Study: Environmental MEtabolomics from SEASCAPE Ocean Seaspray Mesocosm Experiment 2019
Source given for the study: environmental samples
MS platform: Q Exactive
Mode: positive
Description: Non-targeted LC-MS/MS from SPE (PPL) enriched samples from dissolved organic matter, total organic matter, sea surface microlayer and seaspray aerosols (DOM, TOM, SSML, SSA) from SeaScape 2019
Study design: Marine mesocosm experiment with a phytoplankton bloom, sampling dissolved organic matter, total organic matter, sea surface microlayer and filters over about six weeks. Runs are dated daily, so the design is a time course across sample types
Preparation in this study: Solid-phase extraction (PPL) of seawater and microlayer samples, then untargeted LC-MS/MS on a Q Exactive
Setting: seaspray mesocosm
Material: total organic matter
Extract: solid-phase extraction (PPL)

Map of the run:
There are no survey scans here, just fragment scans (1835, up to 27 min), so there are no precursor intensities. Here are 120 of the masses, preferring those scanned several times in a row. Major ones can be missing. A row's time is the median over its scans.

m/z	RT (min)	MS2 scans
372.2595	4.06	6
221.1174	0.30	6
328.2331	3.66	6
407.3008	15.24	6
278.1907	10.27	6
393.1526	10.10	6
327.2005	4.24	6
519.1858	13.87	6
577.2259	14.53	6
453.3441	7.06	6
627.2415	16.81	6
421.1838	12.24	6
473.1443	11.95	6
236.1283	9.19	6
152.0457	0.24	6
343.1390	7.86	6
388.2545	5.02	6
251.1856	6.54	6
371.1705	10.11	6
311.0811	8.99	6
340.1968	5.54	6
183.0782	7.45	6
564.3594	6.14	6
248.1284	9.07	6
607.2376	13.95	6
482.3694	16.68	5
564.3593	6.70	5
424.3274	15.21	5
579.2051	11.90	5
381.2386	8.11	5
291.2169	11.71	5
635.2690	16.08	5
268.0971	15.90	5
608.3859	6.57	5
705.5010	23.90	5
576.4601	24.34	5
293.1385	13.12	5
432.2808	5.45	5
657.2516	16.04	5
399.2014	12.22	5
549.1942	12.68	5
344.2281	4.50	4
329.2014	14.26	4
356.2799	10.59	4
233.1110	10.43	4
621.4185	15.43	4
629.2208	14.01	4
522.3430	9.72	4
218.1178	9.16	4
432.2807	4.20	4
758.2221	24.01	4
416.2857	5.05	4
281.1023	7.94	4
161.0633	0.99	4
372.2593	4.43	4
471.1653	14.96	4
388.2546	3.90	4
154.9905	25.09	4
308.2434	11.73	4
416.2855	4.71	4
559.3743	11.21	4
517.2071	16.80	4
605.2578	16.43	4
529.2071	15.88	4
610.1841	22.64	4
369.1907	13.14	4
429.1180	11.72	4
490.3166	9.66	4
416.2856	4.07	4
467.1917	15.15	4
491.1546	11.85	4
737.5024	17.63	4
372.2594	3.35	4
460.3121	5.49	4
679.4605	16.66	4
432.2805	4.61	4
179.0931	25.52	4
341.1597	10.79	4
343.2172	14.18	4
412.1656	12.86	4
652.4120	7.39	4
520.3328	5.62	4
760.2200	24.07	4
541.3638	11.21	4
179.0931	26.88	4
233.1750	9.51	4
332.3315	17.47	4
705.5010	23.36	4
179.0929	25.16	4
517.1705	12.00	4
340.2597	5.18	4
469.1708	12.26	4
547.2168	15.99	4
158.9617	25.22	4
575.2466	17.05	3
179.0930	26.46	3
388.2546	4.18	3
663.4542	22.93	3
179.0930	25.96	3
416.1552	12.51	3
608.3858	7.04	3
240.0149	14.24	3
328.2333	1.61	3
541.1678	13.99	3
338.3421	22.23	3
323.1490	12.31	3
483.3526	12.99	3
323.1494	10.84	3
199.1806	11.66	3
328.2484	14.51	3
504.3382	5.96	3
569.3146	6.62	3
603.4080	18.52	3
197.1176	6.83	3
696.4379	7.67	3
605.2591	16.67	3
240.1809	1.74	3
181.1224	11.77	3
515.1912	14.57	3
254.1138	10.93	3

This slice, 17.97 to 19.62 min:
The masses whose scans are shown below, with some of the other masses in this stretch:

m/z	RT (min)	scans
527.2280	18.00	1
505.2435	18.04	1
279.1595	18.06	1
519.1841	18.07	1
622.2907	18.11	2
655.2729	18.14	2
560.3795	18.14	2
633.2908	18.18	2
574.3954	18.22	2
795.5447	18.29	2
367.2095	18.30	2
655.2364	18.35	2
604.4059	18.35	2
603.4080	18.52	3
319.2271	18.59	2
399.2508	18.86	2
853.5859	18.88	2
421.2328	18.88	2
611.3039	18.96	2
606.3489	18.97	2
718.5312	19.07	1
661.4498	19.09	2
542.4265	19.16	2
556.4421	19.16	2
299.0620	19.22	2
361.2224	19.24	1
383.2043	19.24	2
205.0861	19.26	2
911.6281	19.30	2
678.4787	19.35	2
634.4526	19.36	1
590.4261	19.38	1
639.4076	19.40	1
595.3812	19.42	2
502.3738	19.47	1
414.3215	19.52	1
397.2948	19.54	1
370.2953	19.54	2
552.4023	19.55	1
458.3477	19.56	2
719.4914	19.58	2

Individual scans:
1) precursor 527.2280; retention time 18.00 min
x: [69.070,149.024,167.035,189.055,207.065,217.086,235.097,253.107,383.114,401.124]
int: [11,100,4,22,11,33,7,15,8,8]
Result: Best ion formula, uncertain: C29H35O9+. (p = 0.64).
Annotated peaks:
  401.124 = C21H21O8+
  383.114 = C21H19O7+
  253.107 = C13H17O5+
  235.097 = C13H15O4+
  217.086 = C13H13O3+
  207.065 = C11H11O4+
  189.055 = C11H9O3+
  167.035 = C8H7O4+
  149.024 = C8H5O3+
  69.070 = C5H9+

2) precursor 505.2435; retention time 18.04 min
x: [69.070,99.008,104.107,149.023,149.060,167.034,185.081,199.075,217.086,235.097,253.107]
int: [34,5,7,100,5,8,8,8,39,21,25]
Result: Best ion formula, uncertain: C27H37O9+. (p = 0.64).
Annotated peaks:
  253.107 = C13H17O5+
  235.097 = C13H15O4+
  217.086 = C13H13O3+
  199.075 = C13H11O2+
  185.081 = C9H13O4+
  167.034 = C8H7O4+
  149.060 = C9H9O2+
  149.023 = C8H5O3+
  99.008 = C4H3O3+
  69.070 = C5H9+

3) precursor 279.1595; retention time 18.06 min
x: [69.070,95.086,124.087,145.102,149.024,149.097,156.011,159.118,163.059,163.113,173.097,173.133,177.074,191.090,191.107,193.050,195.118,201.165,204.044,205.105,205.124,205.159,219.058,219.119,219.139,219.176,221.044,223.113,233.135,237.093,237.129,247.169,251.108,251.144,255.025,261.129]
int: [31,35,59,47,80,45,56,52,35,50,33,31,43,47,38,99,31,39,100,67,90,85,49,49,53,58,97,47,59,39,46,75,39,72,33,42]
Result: Best ion formula, uncertain: C16H23O4+.

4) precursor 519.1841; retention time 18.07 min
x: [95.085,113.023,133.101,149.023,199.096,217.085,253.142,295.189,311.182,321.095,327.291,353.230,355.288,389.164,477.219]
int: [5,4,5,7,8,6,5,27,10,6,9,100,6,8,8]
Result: Best ion formula, uncertain: C24H32NaO11+. This ion alone may not settle the call.

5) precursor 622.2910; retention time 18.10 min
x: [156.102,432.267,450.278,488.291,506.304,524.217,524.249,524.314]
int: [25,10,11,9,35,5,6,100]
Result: Precursor loses H3PO4 to 524.314. Low-mass fragments fit 156.102 C8H14NO2+. No formula scored well. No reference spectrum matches.

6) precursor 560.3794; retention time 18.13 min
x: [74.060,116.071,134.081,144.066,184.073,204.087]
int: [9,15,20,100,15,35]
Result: Best ion formula, uncertain: C27H55NNaO9+. This ion alone may not settle the call. (p = 0.53).
Annotated peaks:
  204.087 = C8H14NO5+
  144.066 = C6H10NO3+
  134.081 = C5H12NO3+
  116.071 = C5H10NO2+
  74.060 = C3H8NO+

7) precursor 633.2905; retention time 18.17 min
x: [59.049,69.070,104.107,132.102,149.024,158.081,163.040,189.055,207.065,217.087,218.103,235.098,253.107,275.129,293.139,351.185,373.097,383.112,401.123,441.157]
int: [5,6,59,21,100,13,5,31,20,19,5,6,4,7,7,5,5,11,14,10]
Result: Best ion formula, uncertain: C33H45O12+. (p = 0.56).
Annotated peaks:
  401.123 = C21H21O8+
  383.112 = C21H19O7+
  293.139 = C16H21O5+
  275.129 = C16H19O4+
  253.107 = C13H17O5+
  217.087 = C13H13O3+
  207.065 = C11H11O4+
  189.055 = C11H9O3+
  163.040 = C9H7O3+
  149.024 = C8H5O3+
  69.070 = C5H9+
  59.049 = C3H7O+

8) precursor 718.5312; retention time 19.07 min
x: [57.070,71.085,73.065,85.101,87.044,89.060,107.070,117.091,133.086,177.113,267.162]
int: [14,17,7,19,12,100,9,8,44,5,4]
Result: Ion C35H76NO13+, likely [M+NH4]+ of C35H72O13; structure open. (p = 0.98). Likely class: Organooxygen compounds.
Annotated peaks:
  177.113 = C8H17O4+
  133.086 = C6H13O3+
  117.091 = C6H13O2+
  107.070 = C4H11O3+
  89.060 = C4H9O2+
  87.044 = C4H7O2+
  85.101 = C6H13+
  73.065 = C4H9O+
  71.085 = C5H11+
  57.070 = C4H9+
Chance of each structure for C35H72O13 [M+NH4]+:
  CCCCCCCCCCCOCCOCCOCCOCCOCCOCCOCCOCCOCCOCCOCCOCCO (48%)
  something else (52%)

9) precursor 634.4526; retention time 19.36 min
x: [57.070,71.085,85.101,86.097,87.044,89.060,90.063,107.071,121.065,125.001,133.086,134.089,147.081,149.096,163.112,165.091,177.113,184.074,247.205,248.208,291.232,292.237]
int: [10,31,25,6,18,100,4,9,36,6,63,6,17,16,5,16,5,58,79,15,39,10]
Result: Precursor ion composition C33H64NO10+; no structure assigned.
Annotated peaks:
  291.232 = C19H31O2+
  247.205 = C17H27O+
  177.113 = C8H17O4+
  165.091 = C10H13O2+
  163.112 = C11H15O+
  149.096 = C10H13O+
  147.081 = C10H11O+
  133.086 = C6H13O3+
  121.065 = C8H9O+
  107.071 = C4H11O3+
  89.060 = C4H9O2+
  87.044 = C4H7O2+
  86.097 = C5H12N+
  85.101 = C6H13+
  71.085 = C5H11+
  57.070 = C4H9+

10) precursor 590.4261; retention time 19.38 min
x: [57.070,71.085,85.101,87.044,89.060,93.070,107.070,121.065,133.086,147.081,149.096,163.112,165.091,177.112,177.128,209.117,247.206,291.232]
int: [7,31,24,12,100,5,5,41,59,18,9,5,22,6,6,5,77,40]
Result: [M+NH4]+ of C31H56O9; a weak lead is CCCCCCCCCc1ccc(OCCOCCOCCOCCOCCOCCOCCOCCO)cc1 or something close to it. (p = 0.52). Likely class: Phenol ethers.
Annotated peaks:
  291.232 = C19H31O2+
  247.206 = C17H27O+
  209.117 = C12H17O3+
  177.128 = C12H17O+
  165.091 = C10H13O2+
  163.112 = C11H15O+
  149.096 = C10H13O+
  147.081 = C10H11O+
  121.065 = C8H9O+
  107.070 = C4H11O3+
  93.070 = C7H9+
  87.044 = C4H7O2+
  85.101 = C6H13+
  71.085 = C5H11+
  57.070 = C4H9+
Chance of each structure for C31H56O9 [M+NH4]+:
  CCCCCCCCCc1ccc(OCCOCCOCCOCCOCCOCCOCCOCCO)cc1 (30%)
  CCCCCCC(C)(C)c1ccc(OCCOCCOCCOCCOCCOCCOCCOCCO)cc1 (20%)
  something else (50%)

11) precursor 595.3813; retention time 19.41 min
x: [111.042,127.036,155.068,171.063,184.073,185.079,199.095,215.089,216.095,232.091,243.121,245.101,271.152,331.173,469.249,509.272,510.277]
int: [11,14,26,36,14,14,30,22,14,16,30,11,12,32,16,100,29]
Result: Comes out with scan 10, and the two masses fit one molecule, C31H56O9, as [M+NH4]+ there and [M+Na]+ here. The ion is then C31H56NaO9+.
Annotated peaks:
  509.272 = C25H42NaO9+ loss of C6H14
  331.173 = C14H28NaO7+
  271.152 = C12H24NaO5+
  243.121 = C10H20NaO5+
  215.089 = C8H16NaO5+
  199.095 = C8H16NaO4+
  185.079 = C7H14NaO4+
  171.063 = C6H12NaO4+
  155.068 = C6H12NaO3+
  127.036 = C4H8NaO3+
  111.042 = C4H8NaO2+
Chance of each structure for C31H56O9 [M+Na]+:
  CCCCCCC(C)(C)c1ccc(OCCOCCOCCOCCOCCOCCOCCOCCO)cc1 (34%)
  CCC(C)(C)CC(C)(C)c1ccc(OCCOCCOCCOCCOCCOCCOCCOCCO)cc1 (in silico) (3%)
  something else (63%)

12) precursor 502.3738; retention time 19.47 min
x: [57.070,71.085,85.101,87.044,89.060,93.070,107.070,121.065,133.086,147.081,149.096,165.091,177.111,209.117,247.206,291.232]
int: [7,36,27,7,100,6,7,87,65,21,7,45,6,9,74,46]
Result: [M+NH4]+ of C27H48O7; a weak lead is CCCCCCCCCc1ccc(OCCOCCOCCOCCOCCOCCO)cc1 or something close to it. (p = 0.52). Likely class: Phenol ethers.
Annotated peaks:
  247.206 = C17H27O+
  209.117 = C12H17O3+
  165.091 = C10H13O2+
  149.096 = C10H13O+
  147.081 = C10H11O+
  121.065 = C8H9O+
  107.070 = C4H11O3+
  93.070 = C7H9+
  87.044 = C4H7O2+
  85.101 = C6H13+
  71.085 = C5H11+
  57.070 = C4H9+
Chance of each structure for C27H48O7 [M+NH4]+:
  CCCCCCCCCc1ccc(OCCOCCOCCOCCOCCOCCO)cc1 (41%)
  CCCCCCC(C)(C)c1ccc(OCCOCCOCCOCCOCCOCCO)cc1 (15%)
  CCCCCCCCCc1ccccc1OCCOCCOCCOCCOCCOCCO (5%)
  something else (39%)

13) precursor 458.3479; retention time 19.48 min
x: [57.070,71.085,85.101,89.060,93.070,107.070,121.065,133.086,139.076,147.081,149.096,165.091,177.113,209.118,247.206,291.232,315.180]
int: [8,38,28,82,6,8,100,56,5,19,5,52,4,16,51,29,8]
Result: [M+NH4]+ of C25H44O6; a weak lead is CCCCCCCCCc1ccc(OCCOCCOCCOCCOCCO)cc1 or something close to it. (p = 0.51). Likely class: Benzene and substituted derivatives.
Annotated peaks:
  315.180 = C16H27O6+
  247.206 = C17H27O+
  209.118 = C12H17O3+
  165.091 = C10H13O2+
  149.096 = C10H13O+
  147.081 = C10H11O+
  139.076 = C8H11O2+
  121.065 = C8H9O+
  107.070 = C4H11O3+
  93.070 = C7H9+
  85.101 = C6H13+
  71.085 = C5H11+
  57.070 = C4H9+
Chance of each structure for C25H44O6 [M+NH4]+:
  CCCCCCCCCc1ccc(OCCOCCOCCOCCOCCO)cc1 (17%)
  CCCCCCC(C)(C)c1ccc(OCCOCCOCCOCCOCCO)cc1 (13%)
  something else (70%)

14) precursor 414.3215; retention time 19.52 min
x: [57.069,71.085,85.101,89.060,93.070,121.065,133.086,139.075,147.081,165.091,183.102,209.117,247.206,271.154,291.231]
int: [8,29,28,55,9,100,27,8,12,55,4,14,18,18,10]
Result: [M+NH4]+ of C23H40O5; a weak lead is nonoxynol 4, CCCCCCCCCc1ccc(OCCOCCOCCOCCO)cc1 or something close to it. (p = 0.51).
Annotated peaks:
  271.154 = C14H23O5+
  209.117 = C12H17O3+
  183.102 = C10H15O3+
  165.091 = C10H13O2+
  147.081 = C10H11O+
  139.075 = C8H11O2+
  121.065 = C8H9O+
  93.070 = C7H9+
  85.101 = C6H13+
  71.085 = C5H11+
  57.069 = C4H9+

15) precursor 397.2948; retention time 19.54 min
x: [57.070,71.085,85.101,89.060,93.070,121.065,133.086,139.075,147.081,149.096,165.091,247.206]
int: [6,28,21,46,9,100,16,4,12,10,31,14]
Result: Appears at about the same time as scan 14, and together they fit one molecule, C23H40O5, as [M+NH4]+ there and [M+H]+ here. So this ion is probably C23H41O5+.
Annotated peaks:
  247.206 = C17H27O+
  165.091 = C10H13O2+
  149.096 = C10H13O+
  147.081 = C10H11O+
  139.075 = C8H11O2+
  121.065 = C8H9O+
  93.070 = C7H9+
  85.101 = C6H13+
  71.085 = C5H11+
  57.070 = C4H9+
Chance of each structure for C23H40O5 [M+H]+:
  CCCCCCC(C)(C)c1ccc(OCCOCCOCCOCCO)cc1 (17%)
  nonoxynol 4, CCCCCCCCCc1ccc(OCCOCCOCCOCCO)cc1 (15%)
  something else (68%)

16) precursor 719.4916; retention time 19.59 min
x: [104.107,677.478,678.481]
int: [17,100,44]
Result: Best ion formula, uncertain: C36H72NaO12+. This ion alone may not settle the call.

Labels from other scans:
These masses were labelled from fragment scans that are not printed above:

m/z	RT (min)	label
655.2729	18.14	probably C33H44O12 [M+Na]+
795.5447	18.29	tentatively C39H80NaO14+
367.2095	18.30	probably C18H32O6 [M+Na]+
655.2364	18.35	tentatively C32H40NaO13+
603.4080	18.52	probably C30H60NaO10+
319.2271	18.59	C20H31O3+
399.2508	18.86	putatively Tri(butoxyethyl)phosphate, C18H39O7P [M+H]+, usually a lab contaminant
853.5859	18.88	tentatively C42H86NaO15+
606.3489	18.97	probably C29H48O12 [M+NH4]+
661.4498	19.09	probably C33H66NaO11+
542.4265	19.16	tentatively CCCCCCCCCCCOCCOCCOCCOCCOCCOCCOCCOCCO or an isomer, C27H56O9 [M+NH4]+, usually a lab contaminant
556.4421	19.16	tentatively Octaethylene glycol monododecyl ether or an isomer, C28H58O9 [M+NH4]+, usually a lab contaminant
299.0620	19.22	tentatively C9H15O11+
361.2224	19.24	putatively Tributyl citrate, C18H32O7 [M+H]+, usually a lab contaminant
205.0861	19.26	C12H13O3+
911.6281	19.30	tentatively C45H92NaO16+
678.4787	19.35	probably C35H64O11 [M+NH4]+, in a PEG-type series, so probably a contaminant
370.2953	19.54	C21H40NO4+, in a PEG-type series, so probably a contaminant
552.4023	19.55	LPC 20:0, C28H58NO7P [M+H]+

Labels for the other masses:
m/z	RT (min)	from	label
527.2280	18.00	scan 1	tentatively C29H35O9+
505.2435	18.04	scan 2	tentatively C27H37O9+
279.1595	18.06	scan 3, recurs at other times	tentatively C16H23O4+ (perhaps background, or a peak's tail)
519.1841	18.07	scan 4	tentatively C24H32NaO11+
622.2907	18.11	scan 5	no label
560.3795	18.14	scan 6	tentatively C27H55NNaO9+
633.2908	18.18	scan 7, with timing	probably [M+H]+ of the molecule that gives 655.2729 (C33H44O12)
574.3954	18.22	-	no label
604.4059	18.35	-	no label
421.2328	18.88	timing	probably [M+Na]+ of the molecule that gives 399.2508 (putatively Tri(butoxyethyl)phosphate), usually a lab contaminant
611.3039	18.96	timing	probably [M+Na]+ of the molecule that gives 606.3489 (C29H48O12)
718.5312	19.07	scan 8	probably C35H72O13 [M+NH4]+, in a PEG-type series, so probably a contaminant
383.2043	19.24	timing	probably [M+Na]+ of the molecule that gives 361.2224 (putatively Tributyl citrate), usually a lab contaminant
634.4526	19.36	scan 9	C33H64NO10+, in a PEG-type series, so probably a contaminant
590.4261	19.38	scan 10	tentatively CCCCCCCCCc1ccc(OCCOCCOCCOCCOCCOCCOCCOCCO)cc1 or an isomer, C31H56O9 [M+NH4]+, usually a lab contaminant
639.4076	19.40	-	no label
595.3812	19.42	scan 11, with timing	probably [M+Na]+ of the molecule that gives 590.4261 (tentatively CCCCCCCCCc1ccc(OCCOCCOCCOCCOCCOCCOCCOCCO)cc1 or an isomer), usually a lab contaminant
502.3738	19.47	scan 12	tentatively CCCCCCCCCc1ccc(OCCOCCOCCOCCOCCOCCO)cc1 or an isomer, C27H48O7 [M+NH4]+, usually a lab contaminant
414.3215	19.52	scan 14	tentatively nonoxynol 4 or an isomer, C23H40O5 [M+NH4]+, usually a lab contaminant
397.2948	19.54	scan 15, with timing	probably [M+H]+ of the molecule that gives 414.3215 (tentatively nonoxynol 4 or an isomer), usually a lab contaminant
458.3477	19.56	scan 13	tentatively CCCCCCCCCc1ccc(OCCOCCOCCOCCOCCO)cc1 or an isomer, C25H44O6 [M+NH4]+, usually a lab contaminant
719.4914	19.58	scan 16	tentatively C36H72NaO12+

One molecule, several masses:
- At 18.14 min, 2 masses probably come from one molecule, C33H44O12: 655.2729 [M+Na]+ and 633.2908 [M+H]+.
- At 18.86 min, 2 masses probably come from one molecule, putatively Tri(butoxyethyl)phosphate (C18H39O7P), usually a lab contaminant: 399.2508 [M+H]+ and 421.2328 [M+Na]+.
- At 18.97 min, 2 masses probably come from one molecule, C29H48O12: 606.3489 [M+NH4]+ and 611.3039 [M+Na]+.
- At 19.24 min, 2 masses probably come from one molecule, putatively Tributyl citrate (C18H32O7), usually a lab contaminant: 361.2224 [M+H]+ and 383.2043 [M+Na]+.
- At 19.38 min, 2 masses probably come from one molecule, tentatively CCCCCCCCCc1ccc(OCCOCCOCCOCCOCCOCCOCCOCCO)cc1 or an isomer (C31H56O9), usually a lab contaminant: 590.4261 [M+NH4]+ and 595.3812 [M+Na]+.
- At 19.52 min, 2 masses probably come from one molecule, tentatively nonoxynol 4 or an isomer (C23H40O5), usually a lab contaminant: 414.3215 [M+NH4]+ and 397.2948 [M+H]+.